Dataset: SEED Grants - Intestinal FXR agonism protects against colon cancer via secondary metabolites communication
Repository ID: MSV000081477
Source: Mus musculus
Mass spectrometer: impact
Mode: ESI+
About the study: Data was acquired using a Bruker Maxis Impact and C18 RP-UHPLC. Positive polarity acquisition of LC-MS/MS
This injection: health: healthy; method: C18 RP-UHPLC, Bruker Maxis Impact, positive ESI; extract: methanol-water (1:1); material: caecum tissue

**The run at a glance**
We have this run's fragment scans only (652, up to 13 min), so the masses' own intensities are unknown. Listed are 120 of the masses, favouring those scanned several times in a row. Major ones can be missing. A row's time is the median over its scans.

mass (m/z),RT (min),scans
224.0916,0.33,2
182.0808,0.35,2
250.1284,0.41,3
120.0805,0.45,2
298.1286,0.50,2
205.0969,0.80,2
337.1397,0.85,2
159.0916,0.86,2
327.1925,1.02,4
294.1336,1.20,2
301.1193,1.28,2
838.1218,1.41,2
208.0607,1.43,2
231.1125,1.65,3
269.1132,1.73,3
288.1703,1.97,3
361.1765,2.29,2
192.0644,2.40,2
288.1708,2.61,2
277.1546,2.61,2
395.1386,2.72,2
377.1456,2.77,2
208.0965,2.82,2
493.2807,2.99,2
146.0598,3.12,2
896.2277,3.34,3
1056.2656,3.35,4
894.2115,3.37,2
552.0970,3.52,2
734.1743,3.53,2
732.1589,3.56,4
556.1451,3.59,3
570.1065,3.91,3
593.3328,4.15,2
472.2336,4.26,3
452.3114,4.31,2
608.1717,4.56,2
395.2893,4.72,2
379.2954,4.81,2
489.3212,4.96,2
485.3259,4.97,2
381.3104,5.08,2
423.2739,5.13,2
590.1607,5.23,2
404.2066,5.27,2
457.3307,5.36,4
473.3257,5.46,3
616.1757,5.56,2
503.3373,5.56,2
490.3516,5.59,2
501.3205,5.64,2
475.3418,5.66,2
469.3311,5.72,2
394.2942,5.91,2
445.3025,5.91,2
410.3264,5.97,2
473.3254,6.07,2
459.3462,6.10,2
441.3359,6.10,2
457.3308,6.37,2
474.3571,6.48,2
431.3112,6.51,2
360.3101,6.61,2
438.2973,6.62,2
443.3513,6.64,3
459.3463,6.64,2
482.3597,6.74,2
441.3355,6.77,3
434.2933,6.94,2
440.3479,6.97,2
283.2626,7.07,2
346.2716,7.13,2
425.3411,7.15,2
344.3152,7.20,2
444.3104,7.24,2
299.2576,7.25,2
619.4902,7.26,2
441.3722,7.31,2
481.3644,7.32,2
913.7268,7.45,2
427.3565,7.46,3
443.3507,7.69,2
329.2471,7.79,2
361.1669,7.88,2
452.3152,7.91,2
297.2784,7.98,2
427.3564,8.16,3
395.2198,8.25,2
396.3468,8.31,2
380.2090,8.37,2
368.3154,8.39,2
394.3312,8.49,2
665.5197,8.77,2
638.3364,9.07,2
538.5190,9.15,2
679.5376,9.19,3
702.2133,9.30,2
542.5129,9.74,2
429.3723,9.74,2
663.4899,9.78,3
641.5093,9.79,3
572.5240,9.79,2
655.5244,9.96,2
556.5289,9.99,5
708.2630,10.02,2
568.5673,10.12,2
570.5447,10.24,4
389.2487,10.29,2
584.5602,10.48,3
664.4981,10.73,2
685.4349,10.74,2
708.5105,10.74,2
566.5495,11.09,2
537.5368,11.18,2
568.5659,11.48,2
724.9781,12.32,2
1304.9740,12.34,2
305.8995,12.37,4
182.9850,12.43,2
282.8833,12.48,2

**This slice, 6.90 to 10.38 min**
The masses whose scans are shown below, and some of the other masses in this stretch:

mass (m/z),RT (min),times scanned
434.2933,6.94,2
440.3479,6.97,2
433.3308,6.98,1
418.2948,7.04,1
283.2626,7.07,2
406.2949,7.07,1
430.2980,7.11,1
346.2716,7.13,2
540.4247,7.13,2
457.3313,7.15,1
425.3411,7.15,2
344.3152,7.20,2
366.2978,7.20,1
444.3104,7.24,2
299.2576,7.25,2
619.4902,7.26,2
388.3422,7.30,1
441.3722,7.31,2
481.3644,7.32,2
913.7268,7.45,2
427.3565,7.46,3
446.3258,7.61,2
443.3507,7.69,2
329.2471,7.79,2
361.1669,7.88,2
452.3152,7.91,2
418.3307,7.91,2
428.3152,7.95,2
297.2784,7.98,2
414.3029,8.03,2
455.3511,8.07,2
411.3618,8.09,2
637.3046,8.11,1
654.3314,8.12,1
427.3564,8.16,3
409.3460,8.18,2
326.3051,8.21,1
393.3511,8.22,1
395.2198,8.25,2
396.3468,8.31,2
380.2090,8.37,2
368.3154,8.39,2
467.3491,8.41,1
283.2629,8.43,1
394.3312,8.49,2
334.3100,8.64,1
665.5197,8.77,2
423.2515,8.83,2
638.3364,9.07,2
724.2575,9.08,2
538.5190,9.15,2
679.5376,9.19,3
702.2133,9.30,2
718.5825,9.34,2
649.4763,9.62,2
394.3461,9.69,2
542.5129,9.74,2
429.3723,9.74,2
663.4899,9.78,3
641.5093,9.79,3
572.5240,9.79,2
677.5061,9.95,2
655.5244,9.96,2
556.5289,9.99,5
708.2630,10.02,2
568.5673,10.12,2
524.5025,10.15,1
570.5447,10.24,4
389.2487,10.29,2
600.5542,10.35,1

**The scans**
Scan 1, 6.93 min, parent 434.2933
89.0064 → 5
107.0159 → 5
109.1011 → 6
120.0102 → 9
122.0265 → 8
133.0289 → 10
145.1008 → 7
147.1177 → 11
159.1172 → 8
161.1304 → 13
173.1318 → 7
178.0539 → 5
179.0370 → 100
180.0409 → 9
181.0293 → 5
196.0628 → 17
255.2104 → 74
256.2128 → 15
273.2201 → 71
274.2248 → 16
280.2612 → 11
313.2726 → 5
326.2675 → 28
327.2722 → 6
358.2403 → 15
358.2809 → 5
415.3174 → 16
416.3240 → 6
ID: Tentatively CCCCCCCCCCCCCCCC(=O)NC(CSCC(O)CO)C(=O)O or a related isomer (C22H43NO5S, [M+H]+). (p = 0.67). Class: Carboxylic acids and derivatives.
Assigned peaks:
  m/z 107.0159 C3H7O2S+
  m/z 109.1011 C8H13+
  m/z 120.0102 C3H6NO2S+
  m/z 122.0265 C3H8NO2S+
  m/z 133.0289 C8H5O2+
  m/z 145.1008 C11H13+
  m/z 159.1172 C12H15+
  m/z 173.1318 C13H17+
  m/z 179.0370 C6H11O4S+
  m/z 196.0628 C6H14NO4S+
  m/z 255.2104 C19H27+
  m/z 273.2201 C19H29O+
  m/z 313.2726 C19H37O3+ loss of C3H7NO2S
  m/z 326.2675 C19H36NO3+ loss of C3H8O2S
  m/z 358.2403 C19H36NO3S+ loss of C3H8O2

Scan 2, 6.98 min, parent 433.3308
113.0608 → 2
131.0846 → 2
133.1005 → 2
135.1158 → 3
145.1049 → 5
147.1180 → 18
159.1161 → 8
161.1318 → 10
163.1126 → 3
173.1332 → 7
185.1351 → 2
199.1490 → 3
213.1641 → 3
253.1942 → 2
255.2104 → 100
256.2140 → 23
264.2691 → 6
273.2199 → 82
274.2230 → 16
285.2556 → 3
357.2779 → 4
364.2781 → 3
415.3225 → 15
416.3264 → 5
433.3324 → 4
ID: Tentatively Barbourgenin, CC1C2C(CC3C4CCC5CC(O)CCC5(C)C4CCC32C)OC12CCC(CO)CO2 or a related isomer (C27H44O4, [M+H]+). (p = 0.50).
Assigned peaks:
  m/z 159.1161 C12H15+
  m/z 161.1318 C12H17+
  m/z 255.2104 C19H27+ loss of C8H18O4
  m/z 273.2199 C19H29O+ loss of C8H16O3
  m/z 357.2779 C24H37O2+ loss of C3H8O2
  m/z 433.3324 C27H45O4+ (precursor)

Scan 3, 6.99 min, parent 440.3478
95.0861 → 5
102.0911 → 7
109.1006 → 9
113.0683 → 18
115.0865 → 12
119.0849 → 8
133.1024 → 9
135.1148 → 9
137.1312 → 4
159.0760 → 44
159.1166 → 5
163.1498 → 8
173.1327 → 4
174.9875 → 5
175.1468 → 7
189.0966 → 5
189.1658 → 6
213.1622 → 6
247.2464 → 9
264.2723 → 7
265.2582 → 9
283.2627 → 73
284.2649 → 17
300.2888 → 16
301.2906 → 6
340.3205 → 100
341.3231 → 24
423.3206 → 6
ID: Likely the lipid FA 18:1 amide of citrulline (C24H45N3O4, [M+H]+). (p = 0.82).
Assigned peaks:
  m/z 95.0861 C7H11+
  m/z 102.0911 C5H12NO+
  m/z 109.1006 C8H13+
  m/z 115.0865 C5H11N2O+
  m/z 119.0849 C9H11+
  m/z 137.1312 C10H17+
  m/z 159.0760 C6H11N2O3+
  m/z 159.1166 C12H15+
  m/z 175.1468 C13H19+
  m/z 213.1622 C16H21+
  m/z 283.2627 C18H35O2+ loss of C6H11N3O2
  m/z 300.2888 C18H38NO2+ loss of C6H8N2O2
  m/z 340.3205 C21H42NO2+ loss of C3H4N2O2
  m/z 423.3206 C24H43N2O4+ loss of NH3

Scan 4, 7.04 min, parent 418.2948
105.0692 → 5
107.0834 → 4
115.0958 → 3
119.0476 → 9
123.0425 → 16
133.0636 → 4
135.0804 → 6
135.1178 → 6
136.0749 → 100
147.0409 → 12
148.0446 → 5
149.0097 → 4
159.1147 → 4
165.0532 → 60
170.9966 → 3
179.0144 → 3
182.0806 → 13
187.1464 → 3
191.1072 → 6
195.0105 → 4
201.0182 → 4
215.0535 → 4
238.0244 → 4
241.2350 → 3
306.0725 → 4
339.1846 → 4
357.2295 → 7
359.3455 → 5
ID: Likely the lipid FA 16:1 amide of tyrosine (C25H39NO4, [M+H]+). (p = 0.76).
Assigned peaks:
  m/z 105.0692 C8H9+
  m/z 135.0804 C9H11O+
  m/z 136.0749 C8H10NO+
  m/z 182.0806 C9H12NO3+
  m/z 191.1072 C12H15O2+

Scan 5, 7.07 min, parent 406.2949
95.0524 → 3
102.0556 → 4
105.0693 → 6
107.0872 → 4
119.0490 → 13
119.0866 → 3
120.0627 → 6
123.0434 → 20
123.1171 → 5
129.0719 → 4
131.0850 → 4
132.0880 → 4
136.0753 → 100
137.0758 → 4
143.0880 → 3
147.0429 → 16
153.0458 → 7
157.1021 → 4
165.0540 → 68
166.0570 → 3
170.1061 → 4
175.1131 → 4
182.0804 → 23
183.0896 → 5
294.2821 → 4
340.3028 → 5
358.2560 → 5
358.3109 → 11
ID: C24H39NO4, [M+H]+: Tyr-C15:0 or an isomer (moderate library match). CCCCCCCCCCCCCCC(=O)NC(Cc1ccc(O)cc1)C(=O)O Chain, branch and double-bond positions are not determined.
Assigned peaks:
  m/z 119.0490 C8H7O+
  m/z 123.0434 C7H7O2+
  m/z 136.0753 C8H10NO+
  m/z 147.0429 C9H7O2+
  m/z 165.0540 C9H9O3+
  m/z 182.0804 C9H12NO3+

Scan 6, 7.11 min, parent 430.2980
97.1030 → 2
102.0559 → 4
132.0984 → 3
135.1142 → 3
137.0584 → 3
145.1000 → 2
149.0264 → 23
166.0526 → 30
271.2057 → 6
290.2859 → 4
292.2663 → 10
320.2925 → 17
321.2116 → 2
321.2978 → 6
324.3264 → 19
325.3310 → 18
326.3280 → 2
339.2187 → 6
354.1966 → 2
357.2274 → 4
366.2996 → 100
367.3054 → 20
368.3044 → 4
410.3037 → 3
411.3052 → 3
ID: Ion C23H44NO4S+, likely [M+H]+ of C23H43NO4S; structure open. This scan alone may not settle the call. (p = 0.86).
Assigned peaks:
  m/z 149.0264 C5H9O3S+
  m/z 166.0526 C5H12NO3S+
  m/z 320.2925 C21H38NO+ loss of C2H6O3S
  m/z 324.3264 C21H42NO+ loss of C2H2O3S
  m/z 366.2996 C22H40NO3+ loss of CH4OS

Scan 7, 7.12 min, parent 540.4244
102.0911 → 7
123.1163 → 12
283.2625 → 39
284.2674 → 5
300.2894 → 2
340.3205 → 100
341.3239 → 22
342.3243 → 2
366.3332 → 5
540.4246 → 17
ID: Ion C31H58NO6+, likely [M+H]+ of C31H57NO6; structure open. (p = 0.81).
Assigned peaks:
  m/z 102.0911 C5H12NO+
  m/z 123.1163 C9H15+
  m/z 283.2625 C18H35O2+
  m/z 340.3205 C21H42NO2+
  m/z 540.4246 C31H58NO6+ (precursor)
Chance of each structure for C31H57NO6 [M+H]+:
  CCCCCCCCCCCCCCCC(=O)OCCN1C(C)(C)CC(OC(=O)CCC(=O)O)CC1(C)C (in silico), p=0.23
  not listed, p=0.77

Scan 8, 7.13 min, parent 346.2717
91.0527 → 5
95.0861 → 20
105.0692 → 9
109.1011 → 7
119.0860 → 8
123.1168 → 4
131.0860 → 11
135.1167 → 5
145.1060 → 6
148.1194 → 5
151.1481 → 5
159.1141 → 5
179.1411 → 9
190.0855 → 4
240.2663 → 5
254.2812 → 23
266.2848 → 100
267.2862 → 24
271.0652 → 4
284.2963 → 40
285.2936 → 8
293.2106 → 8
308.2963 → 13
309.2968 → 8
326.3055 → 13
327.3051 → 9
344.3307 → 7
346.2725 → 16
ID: Tentatively the lipid NAE 18:2 (C20H37NO2, [M+Na]+). (p = 0.58).
Assigned peaks:
  m/z 95.0861 C7H11+
  m/z 105.0692 C8H9+
  m/z 109.1011 C8H13+
  m/z 119.0860 C9H11+
  m/z 123.1168 C9H15+
  m/z 131.0860 C10H11+
  m/z 135.1167 C10H15+
  m/z 151.1481 C11H19+ loss of C9H18NNaO2
  m/z 179.1411 C10H20NaO+ loss of C10H17NO
  m/z 266.2848 C18H36N+ loss of C2HNaO2
  m/z 346.2725 C20H37NNaO2+ (precursor)

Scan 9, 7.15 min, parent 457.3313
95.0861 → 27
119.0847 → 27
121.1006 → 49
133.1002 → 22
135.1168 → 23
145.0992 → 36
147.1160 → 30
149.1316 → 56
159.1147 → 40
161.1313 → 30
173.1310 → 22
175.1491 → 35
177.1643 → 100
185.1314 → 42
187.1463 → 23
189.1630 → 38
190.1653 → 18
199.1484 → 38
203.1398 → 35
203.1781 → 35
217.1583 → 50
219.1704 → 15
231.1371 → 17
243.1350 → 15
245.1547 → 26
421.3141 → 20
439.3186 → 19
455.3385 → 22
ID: Ion C29H45O4+, likely [M+H]+ of C29H44O4; structure open. (p = 0.79).
Assigned peaks:
  m/z 95.0861 C7H11+
  m/z 119.0847 C9H11+
  m/z 121.1006 C9H13+
  m/z 133.1002 C10H13+
  m/z 135.1168 C10H15+
  m/z 147.1160 C11H15+
  m/z 149.1316 C11H17+
  m/z 161.1313 C12H17+
  m/z 177.1643 C13H21+
  m/z 185.1314 C14H17+
  m/z 189.1630 C14H21+
  m/z 199.1484 C15H19+
  m/z 203.1781 C15H23+
  m/z 217.1583 C15H21O+
  m/z 231.1371 C15H19O2+
  m/z 439.3186 C29H43O3+ loss of H2O

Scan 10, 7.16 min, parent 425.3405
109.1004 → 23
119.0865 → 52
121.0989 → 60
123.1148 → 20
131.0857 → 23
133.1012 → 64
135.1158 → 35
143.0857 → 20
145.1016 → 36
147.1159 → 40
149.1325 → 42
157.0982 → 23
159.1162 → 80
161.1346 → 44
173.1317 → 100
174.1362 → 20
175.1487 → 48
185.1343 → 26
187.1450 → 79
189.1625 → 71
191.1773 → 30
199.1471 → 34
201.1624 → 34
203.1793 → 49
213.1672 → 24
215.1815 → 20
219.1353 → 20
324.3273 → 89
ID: Best ion formula, uncertain: C29H45O2+. (p = 0.58).
Assigned peaks:
  m/z 109.1004 C8H13+
  m/z 131.0857 C10H11+
  m/z 133.1012 C10H13+
  m/z 135.1158 C10H15+
  m/z 143.0857 C11H11+
  m/z 145.1016 C11H13+
  m/z 147.1159 C11H15+
  m/z 149.1325 C11H17+
  m/z 159.1162 C12H15+
  m/z 173.1317 C13H17+
  m/z 175.1487 C13H19+
  m/z 189.1625 C14H21+
  m/z 199.1471 C15H19+
  m/z 201.1624 C15H21+
  m/z 203.1793 C15H23+

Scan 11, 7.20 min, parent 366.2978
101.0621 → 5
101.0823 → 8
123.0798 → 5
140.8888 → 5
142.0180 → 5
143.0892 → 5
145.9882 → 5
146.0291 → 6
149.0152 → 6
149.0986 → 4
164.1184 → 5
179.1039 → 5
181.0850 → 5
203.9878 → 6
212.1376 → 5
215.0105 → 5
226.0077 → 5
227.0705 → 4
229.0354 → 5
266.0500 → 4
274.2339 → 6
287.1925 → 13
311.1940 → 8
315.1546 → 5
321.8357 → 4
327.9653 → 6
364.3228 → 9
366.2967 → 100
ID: Composition C20H41NNaO3+; not identified further. This ion alone may not settle the call.

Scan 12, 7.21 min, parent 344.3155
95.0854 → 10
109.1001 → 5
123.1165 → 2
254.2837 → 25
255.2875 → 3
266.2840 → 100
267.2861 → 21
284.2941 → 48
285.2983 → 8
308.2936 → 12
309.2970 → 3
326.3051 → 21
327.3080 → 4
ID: [M+H]+ of Cer 20:0;O2, C20H41NO3. (p = 0.93).
Assigned peaks:
  m/z 95.0854 C7H11+
  m/z 109.1001 C8H13+
  m/z 254.2837 C17H36N+ loss of C3H6O3
  m/z 266.2840 C18H36N+ loss of C2H6O3
  m/z 284.2941 C18H38NO+ loss of C2H4O2
  m/z 308.2936 C20H38NO+ loss of 2 H2O
  m/z 326.3051 C20H40NO2+ loss of H2O

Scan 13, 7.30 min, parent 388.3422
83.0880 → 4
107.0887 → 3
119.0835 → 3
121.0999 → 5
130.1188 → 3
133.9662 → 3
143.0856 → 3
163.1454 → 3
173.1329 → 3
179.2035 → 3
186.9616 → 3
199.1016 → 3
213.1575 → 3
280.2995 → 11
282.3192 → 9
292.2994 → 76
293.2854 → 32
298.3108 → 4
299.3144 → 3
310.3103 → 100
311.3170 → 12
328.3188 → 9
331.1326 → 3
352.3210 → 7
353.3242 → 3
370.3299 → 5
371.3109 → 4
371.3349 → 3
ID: Ion C22H46NO4+, likely [M+H]+ of C22H45NO4; structure open. (p = 0.91).
Assigned peaks:
  m/z 280.2995 C19H38N+ loss of C3H8O4
  m/z 292.2994 C20H38N+
  m/z 298.3108 C19H40NO+ loss of C3H6O3
  m/z 310.3103 C20H40NO+ loss of C2H6O3
  m/z 328.3188 C20H42NO2+ loss of C2H4O2
  m/z 352.3210 C22H42NO2+ loss of 2 H2O
  m/z 370.3299 C22H44NO3+ loss of H2O

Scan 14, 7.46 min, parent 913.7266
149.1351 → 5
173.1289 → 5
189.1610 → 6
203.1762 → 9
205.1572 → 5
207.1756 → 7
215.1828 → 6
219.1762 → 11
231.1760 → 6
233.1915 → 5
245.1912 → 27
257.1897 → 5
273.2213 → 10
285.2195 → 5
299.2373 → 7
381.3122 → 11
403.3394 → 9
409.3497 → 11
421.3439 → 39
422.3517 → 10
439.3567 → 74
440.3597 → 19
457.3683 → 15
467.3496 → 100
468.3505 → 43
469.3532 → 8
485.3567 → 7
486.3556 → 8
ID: Composition C60H97O6+; not identified further. (p = 0.93).
Assigned peaks:
  m/z 205.1572 C14H21O+
  m/z 257.1897 C18H25O+
  m/z 273.2213 C19H29O+
  m/z 285.2195 C20H29O+
  m/z 299.2373 C21H31O+
  m/z 403.3394 C23H47O5+
  m/z 421.3439 C30H45O+
  m/z 422.3517 C30H46O+•
  m/z 439.3567 C30H47O2+
  m/z 457.3683 C30H49O3+
  m/z 467.3496 C31H47O3+

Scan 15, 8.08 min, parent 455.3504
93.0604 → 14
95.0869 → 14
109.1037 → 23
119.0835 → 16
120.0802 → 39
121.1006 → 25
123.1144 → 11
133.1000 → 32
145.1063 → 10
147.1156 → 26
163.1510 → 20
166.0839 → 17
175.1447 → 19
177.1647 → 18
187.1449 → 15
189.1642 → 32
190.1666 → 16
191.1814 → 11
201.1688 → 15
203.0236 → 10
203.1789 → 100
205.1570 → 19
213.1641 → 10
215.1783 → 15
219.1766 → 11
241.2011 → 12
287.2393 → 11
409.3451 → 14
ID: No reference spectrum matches. Formula: undetermined. Losses from the precursor: CH2O2 to 409.3451. Small ions: 121.1006 C9H13+, 120.0802 C8H10N+. Often a marker: 120.0802 (phenylalanine immonium); isomers are possible.

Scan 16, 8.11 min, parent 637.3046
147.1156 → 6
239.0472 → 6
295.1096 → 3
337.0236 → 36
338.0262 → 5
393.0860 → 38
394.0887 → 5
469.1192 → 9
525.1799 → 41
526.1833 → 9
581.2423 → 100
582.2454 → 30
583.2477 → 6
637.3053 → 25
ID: Best ion formula, uncertain: C33H51O8P2+. (p = 0.58).
Assigned peaks:
  m/z 147.1156 C11H15+
  m/z 239.0472 C11H12O4P+
  m/z 393.0860 C15H23O8P2+
  m/z 525.1799 C25H35O8P2+ loss of C8H16
  m/z 581.2423 C29H43O8P2+ loss of C4H8
  m/z 637.3053 C33H51O8P2+ (precursor)
Chance of each structure for C33H50O8P2 [M+H]+:
  CC(C)(C)c1ccc(OP2(=O)OCC3(CO2)COP(=O)(Oc2ccc(C(C)(C)C)cc2C(C)(C)C)OC3)c(C(C)(C)C)c1, p=0.47
  not listed, p=0.53

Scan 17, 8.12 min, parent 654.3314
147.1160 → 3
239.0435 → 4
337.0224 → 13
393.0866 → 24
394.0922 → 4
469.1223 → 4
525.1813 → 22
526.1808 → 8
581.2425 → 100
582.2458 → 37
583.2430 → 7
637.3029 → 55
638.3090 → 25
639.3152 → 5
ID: Best ion formula, uncertain: C33H54NO8P2+. This spectrum alone may not be enough to confirm it. (p = 0.67).
Assigned peaks:
  m/z 239.0435 C4H17O7P2+
  m/z 337.0224 C11H15O8P2+
  m/z 393.0866 C15H23O8P2+
  m/z 525.1813 C25H35O8P2+ loss of C8H19N
  m/z 581.2425 C29H43O8P2+ loss of C4H11N
  m/z 637.3029 C33H51O8P2+ loss of NH3
Chance of each structure for C33H50O8P2 [M+NH4]+:
  CC(C)(C)c1ccc(OP2(=O)OCC3(CO2)COP(=O)(Oc2ccc(C(C)(C)C)cc2C(C)(C)C)OC3)c(C(C)(C)C)c1, p=0.34
  not listed, p=0.66

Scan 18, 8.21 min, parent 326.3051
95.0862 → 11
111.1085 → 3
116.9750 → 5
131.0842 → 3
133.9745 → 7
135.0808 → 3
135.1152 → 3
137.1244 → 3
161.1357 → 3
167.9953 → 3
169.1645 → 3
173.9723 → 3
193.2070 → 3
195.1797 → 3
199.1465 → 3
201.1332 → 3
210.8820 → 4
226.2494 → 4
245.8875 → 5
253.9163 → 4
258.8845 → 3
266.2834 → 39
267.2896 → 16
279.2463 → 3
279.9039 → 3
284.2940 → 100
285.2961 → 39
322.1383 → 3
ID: Composition C20H40NO2+; not identified further. This scan alone may not settle the call. (p = 0.98).
Assigned peaks:
  m/z 95.0862 C7H11+
  m/z 266.2834 C18H36N+ loss of C2H4O2
  m/z 284.2940 C18H38NO+ loss of C2H2O

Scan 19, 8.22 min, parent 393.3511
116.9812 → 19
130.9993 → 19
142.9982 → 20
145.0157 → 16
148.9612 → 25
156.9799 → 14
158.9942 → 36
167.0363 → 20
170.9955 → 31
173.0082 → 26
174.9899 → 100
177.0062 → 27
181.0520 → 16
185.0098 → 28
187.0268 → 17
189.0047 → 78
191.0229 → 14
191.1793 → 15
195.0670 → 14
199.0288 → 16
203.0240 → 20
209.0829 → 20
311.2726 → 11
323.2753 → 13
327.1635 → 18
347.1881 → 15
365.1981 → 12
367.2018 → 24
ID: Composition C29H45+; not identified further. This scan alone may not settle the call. Some main peaks are unassigned, so the spectrum may be mixed.

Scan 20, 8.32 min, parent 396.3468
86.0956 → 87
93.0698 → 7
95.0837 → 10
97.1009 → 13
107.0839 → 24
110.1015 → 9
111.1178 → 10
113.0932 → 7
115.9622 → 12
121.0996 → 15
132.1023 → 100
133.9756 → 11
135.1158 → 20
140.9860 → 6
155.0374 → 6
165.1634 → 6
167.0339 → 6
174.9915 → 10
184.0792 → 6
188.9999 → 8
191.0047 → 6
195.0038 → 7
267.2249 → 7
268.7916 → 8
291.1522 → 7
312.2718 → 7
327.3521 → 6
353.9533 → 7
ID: Likely the lipid FA 18:1 amide of leucine (C24H45NO3, [M+H]+). (p = 0.76).
Assigned peaks:
  m/z 86.0956 C5H12N+
  m/z 93.0698 C7H9+
  m/z 97.1009 C7H13+
  m/z 132.1023 C6H14NO2+
  m/z 135.1158 C10H15+
  m/z 165.1634 C12H21+

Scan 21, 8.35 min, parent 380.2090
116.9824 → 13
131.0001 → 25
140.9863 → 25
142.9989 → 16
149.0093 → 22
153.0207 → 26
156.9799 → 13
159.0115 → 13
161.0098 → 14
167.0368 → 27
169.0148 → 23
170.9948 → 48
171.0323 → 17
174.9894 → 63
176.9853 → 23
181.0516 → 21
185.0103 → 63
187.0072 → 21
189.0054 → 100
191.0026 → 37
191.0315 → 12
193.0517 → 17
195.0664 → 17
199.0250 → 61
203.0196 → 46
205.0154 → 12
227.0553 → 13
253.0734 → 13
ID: Reads as metal adduct ion. (p = 0.60)

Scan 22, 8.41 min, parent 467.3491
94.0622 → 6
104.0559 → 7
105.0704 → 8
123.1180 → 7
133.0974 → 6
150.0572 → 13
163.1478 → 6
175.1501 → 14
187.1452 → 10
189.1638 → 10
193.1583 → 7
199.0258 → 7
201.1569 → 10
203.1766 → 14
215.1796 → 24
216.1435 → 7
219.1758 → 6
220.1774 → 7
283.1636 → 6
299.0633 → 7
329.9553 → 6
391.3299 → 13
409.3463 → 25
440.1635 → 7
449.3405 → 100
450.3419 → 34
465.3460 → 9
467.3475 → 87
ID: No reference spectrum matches. Formula: undetermined. Small ions: 163.1478 C12H19+, 105.0704 C8H9+.

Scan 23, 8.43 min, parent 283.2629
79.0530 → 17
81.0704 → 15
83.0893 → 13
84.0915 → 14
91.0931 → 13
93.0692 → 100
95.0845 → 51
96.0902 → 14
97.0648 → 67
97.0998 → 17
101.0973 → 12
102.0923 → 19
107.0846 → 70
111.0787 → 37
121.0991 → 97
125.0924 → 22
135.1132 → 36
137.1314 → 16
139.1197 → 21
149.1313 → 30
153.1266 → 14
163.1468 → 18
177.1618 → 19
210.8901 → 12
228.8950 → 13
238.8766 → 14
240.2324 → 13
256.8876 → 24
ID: Best ion formula, uncertain: C18H35O2+. This scan alone may not settle the call. Some main peaks are unassigned, so the spectrum may be mixed.

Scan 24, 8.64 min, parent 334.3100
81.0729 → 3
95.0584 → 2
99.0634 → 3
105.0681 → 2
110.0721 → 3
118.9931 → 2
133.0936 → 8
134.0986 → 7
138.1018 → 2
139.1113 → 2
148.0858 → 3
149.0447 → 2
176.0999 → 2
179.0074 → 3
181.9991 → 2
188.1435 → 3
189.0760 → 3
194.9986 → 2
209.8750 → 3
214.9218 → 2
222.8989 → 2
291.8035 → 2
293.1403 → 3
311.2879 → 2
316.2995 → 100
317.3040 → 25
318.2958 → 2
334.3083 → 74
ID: Composition C22H40NO+; not identified further. (p = 0.98).
Assigned peaks:
  m/z 316.2995 C22H38N+ loss of H2O
  m/z 334.3083 C22H40NO+ (precursor)

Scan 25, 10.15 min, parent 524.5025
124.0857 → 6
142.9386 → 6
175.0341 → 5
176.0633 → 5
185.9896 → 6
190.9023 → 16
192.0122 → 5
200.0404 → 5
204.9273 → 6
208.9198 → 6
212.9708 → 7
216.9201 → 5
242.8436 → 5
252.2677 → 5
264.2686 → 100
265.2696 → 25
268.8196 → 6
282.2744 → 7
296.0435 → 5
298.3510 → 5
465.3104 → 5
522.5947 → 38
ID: Ion C33H66NO3+, likely [M+H]+ of C33H65NO3; structure open. (p = 0.99).
Assigned peaks:
  m/z 252.2677 C17H34N+
  m/z 264.2686 C18H34N+

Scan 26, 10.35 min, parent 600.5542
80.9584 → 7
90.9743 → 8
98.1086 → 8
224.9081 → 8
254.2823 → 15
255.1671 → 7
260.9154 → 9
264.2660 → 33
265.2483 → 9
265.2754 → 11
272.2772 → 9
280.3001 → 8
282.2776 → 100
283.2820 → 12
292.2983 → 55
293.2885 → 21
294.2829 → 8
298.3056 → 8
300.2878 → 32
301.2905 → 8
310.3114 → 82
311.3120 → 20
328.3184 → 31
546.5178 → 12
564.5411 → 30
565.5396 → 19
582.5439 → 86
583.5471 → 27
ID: Ion C36H74NO5+, likely [M+H]+ of C36H73NO5; structure open. (p = 0.95).
Assigned peaks:
  m/z 280.3001 C19H38N+
  m/z 282.2776 C18H36NO+
  m/z 292.2983 C20H38N+
  m/z 300.2878 C18H38NO2+
  m/z 582.5439 C36H72NO4+ loss of H2O

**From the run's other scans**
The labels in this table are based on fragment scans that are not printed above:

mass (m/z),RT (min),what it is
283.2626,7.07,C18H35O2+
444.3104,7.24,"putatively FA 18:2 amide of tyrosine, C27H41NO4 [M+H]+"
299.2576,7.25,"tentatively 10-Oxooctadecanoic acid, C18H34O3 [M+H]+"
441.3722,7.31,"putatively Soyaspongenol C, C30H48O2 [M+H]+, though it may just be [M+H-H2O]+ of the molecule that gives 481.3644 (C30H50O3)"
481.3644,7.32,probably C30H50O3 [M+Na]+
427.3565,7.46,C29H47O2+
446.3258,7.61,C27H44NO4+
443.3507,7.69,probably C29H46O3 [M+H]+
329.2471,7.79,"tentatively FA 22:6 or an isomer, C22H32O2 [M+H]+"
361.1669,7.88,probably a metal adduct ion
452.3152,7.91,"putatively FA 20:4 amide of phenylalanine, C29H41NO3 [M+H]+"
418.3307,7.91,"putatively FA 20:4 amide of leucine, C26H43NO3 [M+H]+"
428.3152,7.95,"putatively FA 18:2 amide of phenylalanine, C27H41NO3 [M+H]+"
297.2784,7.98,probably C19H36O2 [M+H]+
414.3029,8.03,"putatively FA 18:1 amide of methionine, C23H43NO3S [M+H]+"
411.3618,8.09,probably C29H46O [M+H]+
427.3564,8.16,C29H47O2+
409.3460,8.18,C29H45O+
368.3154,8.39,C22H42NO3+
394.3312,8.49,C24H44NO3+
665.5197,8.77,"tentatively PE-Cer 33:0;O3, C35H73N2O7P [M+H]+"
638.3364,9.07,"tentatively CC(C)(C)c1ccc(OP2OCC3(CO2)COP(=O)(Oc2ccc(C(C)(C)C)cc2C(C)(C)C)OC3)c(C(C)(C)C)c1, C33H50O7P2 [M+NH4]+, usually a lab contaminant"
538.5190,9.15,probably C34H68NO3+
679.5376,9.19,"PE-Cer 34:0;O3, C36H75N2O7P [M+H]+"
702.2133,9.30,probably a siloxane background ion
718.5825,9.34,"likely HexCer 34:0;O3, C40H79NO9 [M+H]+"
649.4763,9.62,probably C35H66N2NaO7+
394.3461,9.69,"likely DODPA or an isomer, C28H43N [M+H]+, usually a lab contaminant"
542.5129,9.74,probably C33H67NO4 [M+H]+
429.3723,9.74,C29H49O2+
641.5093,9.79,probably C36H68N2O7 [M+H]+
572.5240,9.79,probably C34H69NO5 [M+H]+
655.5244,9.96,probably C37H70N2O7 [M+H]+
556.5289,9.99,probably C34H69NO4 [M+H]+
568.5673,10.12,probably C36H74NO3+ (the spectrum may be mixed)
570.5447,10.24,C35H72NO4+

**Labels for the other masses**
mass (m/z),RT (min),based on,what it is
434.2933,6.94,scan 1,"tentatively CCCCCCCCCCCCCCCC(=O)NC(CSCC(O)CO)C(=O)O or an isomer, C22H43NO5S [M+H]+"
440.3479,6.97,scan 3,"likely FA 18:1 amide of citrulline, C24H45N3O4 [M+H]+"
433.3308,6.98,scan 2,"tentatively Barbourgenin or an isomer, C27H44O4 [M+H]+"
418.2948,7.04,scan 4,"likely FA 16:1 amide of tyrosine, C25H39NO4 [M+H]+"
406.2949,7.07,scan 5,"tentatively Tyr-C15:0 or an isomer, C24H39NO4 [M+H]+"
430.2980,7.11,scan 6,probably C23H43NO4S [M+H]+
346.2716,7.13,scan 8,"tentatively NAE 18:2, C20H37NO2 [M+Na]+"
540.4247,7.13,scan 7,probably C31H57NO6 [M+H]+
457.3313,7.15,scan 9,probably C29H44O4 [M+H]+
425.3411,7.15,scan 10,tentatively C29H45O2+
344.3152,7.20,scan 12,"Cer 20:0;O2, C20H41NO3 [M+H]+"
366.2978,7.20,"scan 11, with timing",probably [M+Na]+ of the molecule that gives 344.3152 (Cer 20:0;O2)
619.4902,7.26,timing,probably [2M+Na]+ of the molecule that gives 299.2576 (tentatively 10-Oxooctadecanoic acid)
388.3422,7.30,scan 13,probably C22H45NO4 [M+H]+
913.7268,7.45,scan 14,C60H97O6+
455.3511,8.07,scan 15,unlabelled
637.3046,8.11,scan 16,tentatively C33H51O8P2+
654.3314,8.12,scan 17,tentatively C33H54NO8P2+
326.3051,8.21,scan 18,probably C20H40NO2+
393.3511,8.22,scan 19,probably C29H45+ (the spectrum may be mixed)
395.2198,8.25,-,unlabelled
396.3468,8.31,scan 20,"likely FA 18:1 amide of leucine, C24H45NO3 [M+H]+"
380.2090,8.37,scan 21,probably a metal adduct ion
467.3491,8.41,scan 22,unlabelled
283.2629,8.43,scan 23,tentatively C18H35O2+ (the spectrum may be mixed)
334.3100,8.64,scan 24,C22H40NO+
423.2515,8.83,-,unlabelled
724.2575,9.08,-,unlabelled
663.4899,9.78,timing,probably [M+Na]+ of the molecule that gives 641.5093 (C36H68N2O7)
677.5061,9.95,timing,probably [M+Na]+ of the molecule that gives 655.5244 (C37H70N2O7)
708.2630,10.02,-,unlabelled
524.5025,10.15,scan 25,probably C33H65NO3 [M+H]+
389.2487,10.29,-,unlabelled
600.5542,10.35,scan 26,probably C36H73NO5 [M+H]+

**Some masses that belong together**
- At 7.20 min, 2 masses probably come from one molecule, Cer 20:0;O2 (C20H41NO3): 344.3152 [M+H]+ and 366.2978 [M+Na]+.
- At 7.25 min, 2 masses probably come from one molecule, tentatively 10-Oxooctadecanoic acid (C18H34O3): 299.2576 [M+H]+ and 619.4902 [2M+Na]+.
- At 9.79 min, 2 masses probably come from one molecule, C36H68N2O7: 641.5093 [M+H]+ and 663.4899 [M+Na]+.
- At 9.96 min, 2 masses probably come from one molecule, C37H70N2O7: 655.5244 [M+H]+ and 677.5061 [M+Na]+.